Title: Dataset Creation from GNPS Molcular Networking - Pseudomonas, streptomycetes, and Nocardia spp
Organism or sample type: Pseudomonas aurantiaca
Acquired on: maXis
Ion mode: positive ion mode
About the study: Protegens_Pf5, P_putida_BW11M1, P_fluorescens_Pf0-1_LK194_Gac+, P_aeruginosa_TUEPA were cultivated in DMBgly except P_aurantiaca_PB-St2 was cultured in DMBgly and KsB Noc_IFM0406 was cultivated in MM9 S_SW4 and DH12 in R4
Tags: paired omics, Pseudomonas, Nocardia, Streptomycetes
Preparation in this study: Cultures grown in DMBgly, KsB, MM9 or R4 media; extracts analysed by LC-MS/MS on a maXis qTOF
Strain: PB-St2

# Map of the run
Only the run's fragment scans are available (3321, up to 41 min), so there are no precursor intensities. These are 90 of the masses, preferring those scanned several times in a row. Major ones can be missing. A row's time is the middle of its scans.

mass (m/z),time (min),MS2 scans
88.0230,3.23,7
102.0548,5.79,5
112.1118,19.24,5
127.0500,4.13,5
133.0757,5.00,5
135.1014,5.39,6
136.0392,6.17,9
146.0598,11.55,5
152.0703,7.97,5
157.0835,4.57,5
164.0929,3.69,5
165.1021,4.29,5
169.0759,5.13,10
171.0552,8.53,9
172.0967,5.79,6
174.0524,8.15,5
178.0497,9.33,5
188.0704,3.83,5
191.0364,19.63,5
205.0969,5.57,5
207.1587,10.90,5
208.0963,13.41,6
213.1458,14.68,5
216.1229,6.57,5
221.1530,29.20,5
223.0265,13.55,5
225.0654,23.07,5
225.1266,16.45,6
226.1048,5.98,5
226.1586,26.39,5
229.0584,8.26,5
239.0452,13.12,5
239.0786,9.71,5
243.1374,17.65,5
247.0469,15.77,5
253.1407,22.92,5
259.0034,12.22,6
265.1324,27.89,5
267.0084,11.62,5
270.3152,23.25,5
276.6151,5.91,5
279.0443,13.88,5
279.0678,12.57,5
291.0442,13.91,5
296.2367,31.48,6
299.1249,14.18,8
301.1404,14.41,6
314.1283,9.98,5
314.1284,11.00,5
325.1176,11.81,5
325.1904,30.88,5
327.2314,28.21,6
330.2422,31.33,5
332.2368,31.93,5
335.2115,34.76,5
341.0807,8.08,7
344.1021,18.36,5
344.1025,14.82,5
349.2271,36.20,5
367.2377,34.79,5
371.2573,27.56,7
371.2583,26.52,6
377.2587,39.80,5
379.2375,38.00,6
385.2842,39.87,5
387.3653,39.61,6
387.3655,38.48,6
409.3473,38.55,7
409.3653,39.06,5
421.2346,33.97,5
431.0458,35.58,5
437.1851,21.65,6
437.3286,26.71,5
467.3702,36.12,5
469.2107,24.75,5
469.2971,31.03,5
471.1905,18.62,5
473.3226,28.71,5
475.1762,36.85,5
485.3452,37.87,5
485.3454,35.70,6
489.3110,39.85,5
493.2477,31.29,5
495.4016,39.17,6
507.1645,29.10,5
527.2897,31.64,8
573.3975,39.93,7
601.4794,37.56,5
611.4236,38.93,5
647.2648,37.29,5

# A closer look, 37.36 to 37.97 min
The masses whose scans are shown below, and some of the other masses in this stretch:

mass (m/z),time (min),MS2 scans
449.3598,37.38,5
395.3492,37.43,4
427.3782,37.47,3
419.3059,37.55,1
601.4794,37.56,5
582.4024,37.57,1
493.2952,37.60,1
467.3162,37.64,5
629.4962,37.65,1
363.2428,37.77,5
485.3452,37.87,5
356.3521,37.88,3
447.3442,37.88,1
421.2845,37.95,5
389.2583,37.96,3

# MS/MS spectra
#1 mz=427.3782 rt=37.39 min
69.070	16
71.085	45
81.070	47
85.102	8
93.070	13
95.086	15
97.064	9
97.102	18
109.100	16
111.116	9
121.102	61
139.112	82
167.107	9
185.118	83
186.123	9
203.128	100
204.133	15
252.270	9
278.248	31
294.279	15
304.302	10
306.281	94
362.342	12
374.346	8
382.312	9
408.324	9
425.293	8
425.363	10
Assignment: Tentative composition C26H51O4+. Class: Fatty Acyls.
Ranked candidates for C26H50O4 [M+H]+:
0.10 Dioctyl sebacate, CCCCCCCCOC(=O)CCCCCCCCC(=O)OCCCCCCCC
0.05 10-hexadecoxy-10-oxodecanoic acid, CCCCCCCCCCCCCCCCOC(=O)CCCCCCCCC(=O)O
0.85 not listed
Fragment ions:
69.070 C5H9+
71.085 C5H11+
81.070 C6H9+
85.102 C6H13+
93.070 C7H9+
95.086 C7H11+
97.064 C6H9O+
97.102 C7H13+
109.100 C8H13+
111.116 C8H15+
121.102 C9H13+
139.112 C9H15O+
167.107 C10H15O2+
185.118 C10H17O3+
203.128 C10H19O4+

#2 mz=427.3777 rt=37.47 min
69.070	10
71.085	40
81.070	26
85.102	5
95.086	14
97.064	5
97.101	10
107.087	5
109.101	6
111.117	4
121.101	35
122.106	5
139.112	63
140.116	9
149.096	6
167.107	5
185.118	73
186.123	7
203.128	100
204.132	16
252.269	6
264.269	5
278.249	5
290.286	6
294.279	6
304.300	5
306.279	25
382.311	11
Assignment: Ion C26H51O4+, likely [M+H]+ of C26H50O4; structure open. Class: Fatty Acyls.
Ranked candidates for C26H50O4 [M+H]+:
0.11 bis (2ethylhexyl) sebacate, CCCCC(CC)COC(=O)CCCCCCCCC(=O)OCC(CC)CCCC
0.08 Dioctyl sebacate, CCCCCCCCOC(=O)CCCCCCCCC(=O)OCCCCCCCC
0.81 not listed
Fragment ions:
69.070 C5H9+
71.085 C5H11+
81.070 C6H9+
85.102 C6H13+
95.086 C7H11+
97.064 C6H9O+
97.101 C7H13+
107.087 C8H11+
109.101 C8H13+
111.117 C8H15+
121.101 C9H13+
139.112 C9H15O+
149.096 C10H13O+
167.107 C10H15O2+
185.118 C10H17O3+
203.128 C10H19O4+

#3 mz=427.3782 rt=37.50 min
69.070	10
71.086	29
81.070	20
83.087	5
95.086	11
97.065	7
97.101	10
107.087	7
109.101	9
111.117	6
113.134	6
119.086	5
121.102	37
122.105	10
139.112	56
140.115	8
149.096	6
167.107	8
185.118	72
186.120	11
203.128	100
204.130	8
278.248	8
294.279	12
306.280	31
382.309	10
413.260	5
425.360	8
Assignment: Ion C26H51O4+, likely [M+H]+ of C26H50O4; structure open. Class: Fatty Acyls.
Ranked candidates for C26H50O4 [M+H]+:
0.11 bis (2ethylhexyl) sebacate, CCCCC(CC)COC(=O)CCCCCCCCC(=O)OCC(CC)CCCC
0.08 Dioctyl sebacate, CCCCCCCCOC(=O)CCCCCCCCC(=O)OCCCCCCCC
0.81 not listed
Fragment ions:
69.070 C5H9+
71.086 C5H11+
81.070 C6H9+
95.086 C7H11+
97.065 C6H9O+
97.101 C7H13+
109.101 C8H13+
111.117 C8H15+
119.086 C9H11+
121.102 C9H13+
139.112 C9H15O+
149.096 C10H13O+
167.107 C10H15O2+
185.118 C10H17O3+
203.128 C10H19O4+

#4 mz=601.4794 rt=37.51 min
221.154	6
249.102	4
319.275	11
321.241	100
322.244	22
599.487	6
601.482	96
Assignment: Ion C36H66NaO5+, likely [M+Na]+ of C36H66O5; structure open.
Ranked candidates for C36H66O5 [M+Na]+:
0.07 CCCCCCC(O)CC=CCCCCCCCC(=O)OC(=O)CCCCCCCC=CCC(O)CCCCCC
0.06 12-[(12R)-12-hydroxyoctadec-9-enoyl]oxyoctadec-2-enoic acid, CCCCCCC(O)CC=CCCCCCCCC(=O)OC(CCCCCC)CCCCCCCCC=CC(=O)O
0.87 not listed
Fragment ions:
221.154 C14H21O2+
601.482 precursor

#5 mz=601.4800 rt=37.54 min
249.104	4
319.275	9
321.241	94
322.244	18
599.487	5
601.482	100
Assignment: Ion C36H66NaO5+, likely [M+Na]+ of C36H66O5; structure open.
Ranked candidates for C36H66O5 [M+Na]+:
0.07 CCCCCCC(O)CC=CCCCCCCCC(=O)OC(=O)CCCCCCCC=CCC(O)CCCCCC
0.06 12-[(12R)-12-hydroxyoctadec-9-enoyl]oxyoctadec-2-enoic acid, CCCCCCC(O)CC=CCCCCCCCC(=O)OC(CCCCCC)CCCCCCCCC=CC(=O)O
0.87 not listed

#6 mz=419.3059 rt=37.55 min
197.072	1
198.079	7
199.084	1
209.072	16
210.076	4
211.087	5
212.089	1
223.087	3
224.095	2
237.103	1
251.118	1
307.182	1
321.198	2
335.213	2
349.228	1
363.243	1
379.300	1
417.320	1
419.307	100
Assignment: Tentative composition C28H39N2O+.
Fragment ions:
197.072 C12H9N2O+
198.079 C12H10N2O+•
209.072 C13H9N2O+
211.087 C13H11N2O+
223.087 C14H11N2O+
224.095 C14H12N2O+•
237.103 C15H13N2O+
251.118 C16H15N2O+
307.182 C20H23N2O+
321.198 C21H25N2O+ (C7H14 lost)
335.213 C22H27N2O+ (C6H12 lost)
349.228 C23H29N2O+ (C5H10 lost)
363.243 C24H31N2O+ (C4H8 lost)
379.300 C27H39O+ (CN2 lost)
419.307 precursor

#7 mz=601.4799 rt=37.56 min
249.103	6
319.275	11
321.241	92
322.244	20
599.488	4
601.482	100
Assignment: Tentative composition C36H66NaO5+. A better scan would help confirm this.

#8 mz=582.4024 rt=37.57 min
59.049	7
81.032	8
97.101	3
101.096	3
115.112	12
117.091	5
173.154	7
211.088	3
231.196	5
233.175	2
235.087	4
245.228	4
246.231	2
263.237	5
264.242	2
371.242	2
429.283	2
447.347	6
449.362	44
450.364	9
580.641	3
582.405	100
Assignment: By mass alone: 173.154 C10H21O2+, 115.112 C7H15O+, 97.101 C7H13+, 59.049 C3H7O+.

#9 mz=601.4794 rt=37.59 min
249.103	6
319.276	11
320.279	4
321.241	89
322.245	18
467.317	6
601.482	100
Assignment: Ion C36H66NaO5+, likely [M+Na]+ of C36H66O5; structure open. A better scan would help confirm this.
Fragment ions:
321.241 C18H34NaO3+
601.482 precursor

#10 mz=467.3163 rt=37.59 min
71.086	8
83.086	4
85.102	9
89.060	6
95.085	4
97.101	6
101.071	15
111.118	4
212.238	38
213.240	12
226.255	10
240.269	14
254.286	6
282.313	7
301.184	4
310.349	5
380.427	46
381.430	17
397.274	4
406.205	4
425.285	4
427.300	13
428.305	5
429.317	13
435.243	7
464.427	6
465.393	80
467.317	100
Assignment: By mass alone: 111.118 C8H15+, 101.071 C4H9N2O+, 97.101 C7H13+, 95.085 C7H11+, 89.060 C4H9O2+, 85.102 C6H13+, 83.086 C6H11+, 71.086 C5H11+.

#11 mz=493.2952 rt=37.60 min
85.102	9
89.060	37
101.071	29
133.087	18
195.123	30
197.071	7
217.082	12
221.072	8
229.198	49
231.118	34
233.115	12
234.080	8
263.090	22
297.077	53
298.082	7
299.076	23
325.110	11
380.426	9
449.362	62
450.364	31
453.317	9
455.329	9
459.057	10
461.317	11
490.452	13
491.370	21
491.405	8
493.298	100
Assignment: By mass alone: 133.087 C6H13O3+, 101.071 C4H9N2O+, 89.060 C4H9O2+, 85.102 C6H13+. Commonly read as 133.087 (polyethylene glycol unit), 89.060 (polyethylene glycol unit), though other structures fit.

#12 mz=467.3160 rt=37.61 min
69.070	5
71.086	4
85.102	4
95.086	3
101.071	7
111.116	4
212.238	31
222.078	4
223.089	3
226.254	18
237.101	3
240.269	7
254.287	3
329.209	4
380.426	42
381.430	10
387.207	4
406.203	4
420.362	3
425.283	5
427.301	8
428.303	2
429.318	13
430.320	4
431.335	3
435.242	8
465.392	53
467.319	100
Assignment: By mass alone: 111.116 C8H15+, 101.071 C4H9N2O+, 95.086 C7H11+, 85.102 C6H13+, 71.086 C5H11+, 69.070 C5H9+.

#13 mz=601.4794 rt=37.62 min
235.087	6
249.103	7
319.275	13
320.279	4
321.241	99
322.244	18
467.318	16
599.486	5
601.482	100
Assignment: Ion C36H66NaO5+, likely [M+Na]+ of C36H66O5; structure open. A better scan would help confirm this.

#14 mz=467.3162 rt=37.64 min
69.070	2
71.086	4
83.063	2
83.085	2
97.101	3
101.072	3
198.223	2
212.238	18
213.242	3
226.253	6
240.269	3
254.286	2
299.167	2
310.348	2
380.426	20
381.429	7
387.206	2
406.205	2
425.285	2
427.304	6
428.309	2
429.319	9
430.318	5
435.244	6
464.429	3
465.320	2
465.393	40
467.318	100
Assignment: By mass alone: 101.072 C4H9N2O+, 97.101 C7H13+, 71.086 C5H11+.

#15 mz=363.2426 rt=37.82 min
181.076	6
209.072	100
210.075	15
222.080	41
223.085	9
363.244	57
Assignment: Formula candidates: C24H31N2O+, score 0.84. The first would be C24H30N2O as [M+H]+. Assuming C24H31N2O+: assigned ions: 209.072 C13H9N2O+, 181.076 C12H9N2+.

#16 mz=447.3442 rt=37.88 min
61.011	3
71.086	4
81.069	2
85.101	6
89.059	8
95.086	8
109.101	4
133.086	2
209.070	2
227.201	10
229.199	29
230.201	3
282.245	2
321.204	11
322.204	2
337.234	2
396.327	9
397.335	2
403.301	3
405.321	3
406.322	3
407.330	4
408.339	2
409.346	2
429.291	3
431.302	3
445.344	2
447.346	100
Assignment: Tentative composition C26H48NaO4+.
Fragment ions:
71.086 C5H11+
81.069 C6H9+
85.101 C6H13+
95.086 C7H11+
109.101 C8H13+
227.201 C14H27O2+
321.204 C17H30NaO4+
337.234 C18H34NaO4+
447.346 precursor

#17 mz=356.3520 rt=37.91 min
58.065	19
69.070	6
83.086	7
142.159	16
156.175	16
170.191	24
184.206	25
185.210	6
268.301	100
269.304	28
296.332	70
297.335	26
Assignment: Ion C22H46NO2+, likely [M+H]+ of C22H45NO2; structure open.
Fragment ions:
58.065 C3H8N+
69.070 C5H9+
83.086 C6H11+
142.159 C9H20N+
156.175 C10H22N+
170.191 C11H24N+
184.206 C12H26N+
268.301 C18H38N+ (C4H8O2 lost)
296.332 C20H42N+ (C2H4O2 lost)

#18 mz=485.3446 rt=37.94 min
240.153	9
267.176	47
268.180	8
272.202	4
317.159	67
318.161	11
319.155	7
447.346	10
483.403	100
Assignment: Tentative composition C26H54NaO2S2+.
Ranked candidates for C26H54O2S2 [M+Na]+:
0.17 CCCCCCCCCCCCS(=O)CCS(=O)CCCCCCCCCCCC (in silico)
0.83 not listed
Fragment ions:
267.176 C14H28NaOS+
317.159 C14H30NaO2S2+

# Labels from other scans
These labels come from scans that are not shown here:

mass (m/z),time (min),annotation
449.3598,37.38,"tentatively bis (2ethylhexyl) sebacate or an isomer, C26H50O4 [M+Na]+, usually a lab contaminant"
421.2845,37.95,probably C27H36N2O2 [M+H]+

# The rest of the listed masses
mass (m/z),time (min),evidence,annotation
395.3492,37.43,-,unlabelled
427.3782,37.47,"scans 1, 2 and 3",probably C26H50O4 [M+H]+
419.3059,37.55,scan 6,tentatively C28H39N2O+
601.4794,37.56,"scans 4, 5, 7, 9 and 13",probably C36H66O5 [M+Na]+
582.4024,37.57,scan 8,unlabelled
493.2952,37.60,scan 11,unlabelled
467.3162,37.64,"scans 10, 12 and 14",unlabelled
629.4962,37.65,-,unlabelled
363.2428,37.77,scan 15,unlabelled
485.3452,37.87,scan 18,tentatively C26H54NaO2S2+
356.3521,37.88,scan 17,probably C22H45NO2 [M+H]+
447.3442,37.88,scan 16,tentatively C26H48NaO4+
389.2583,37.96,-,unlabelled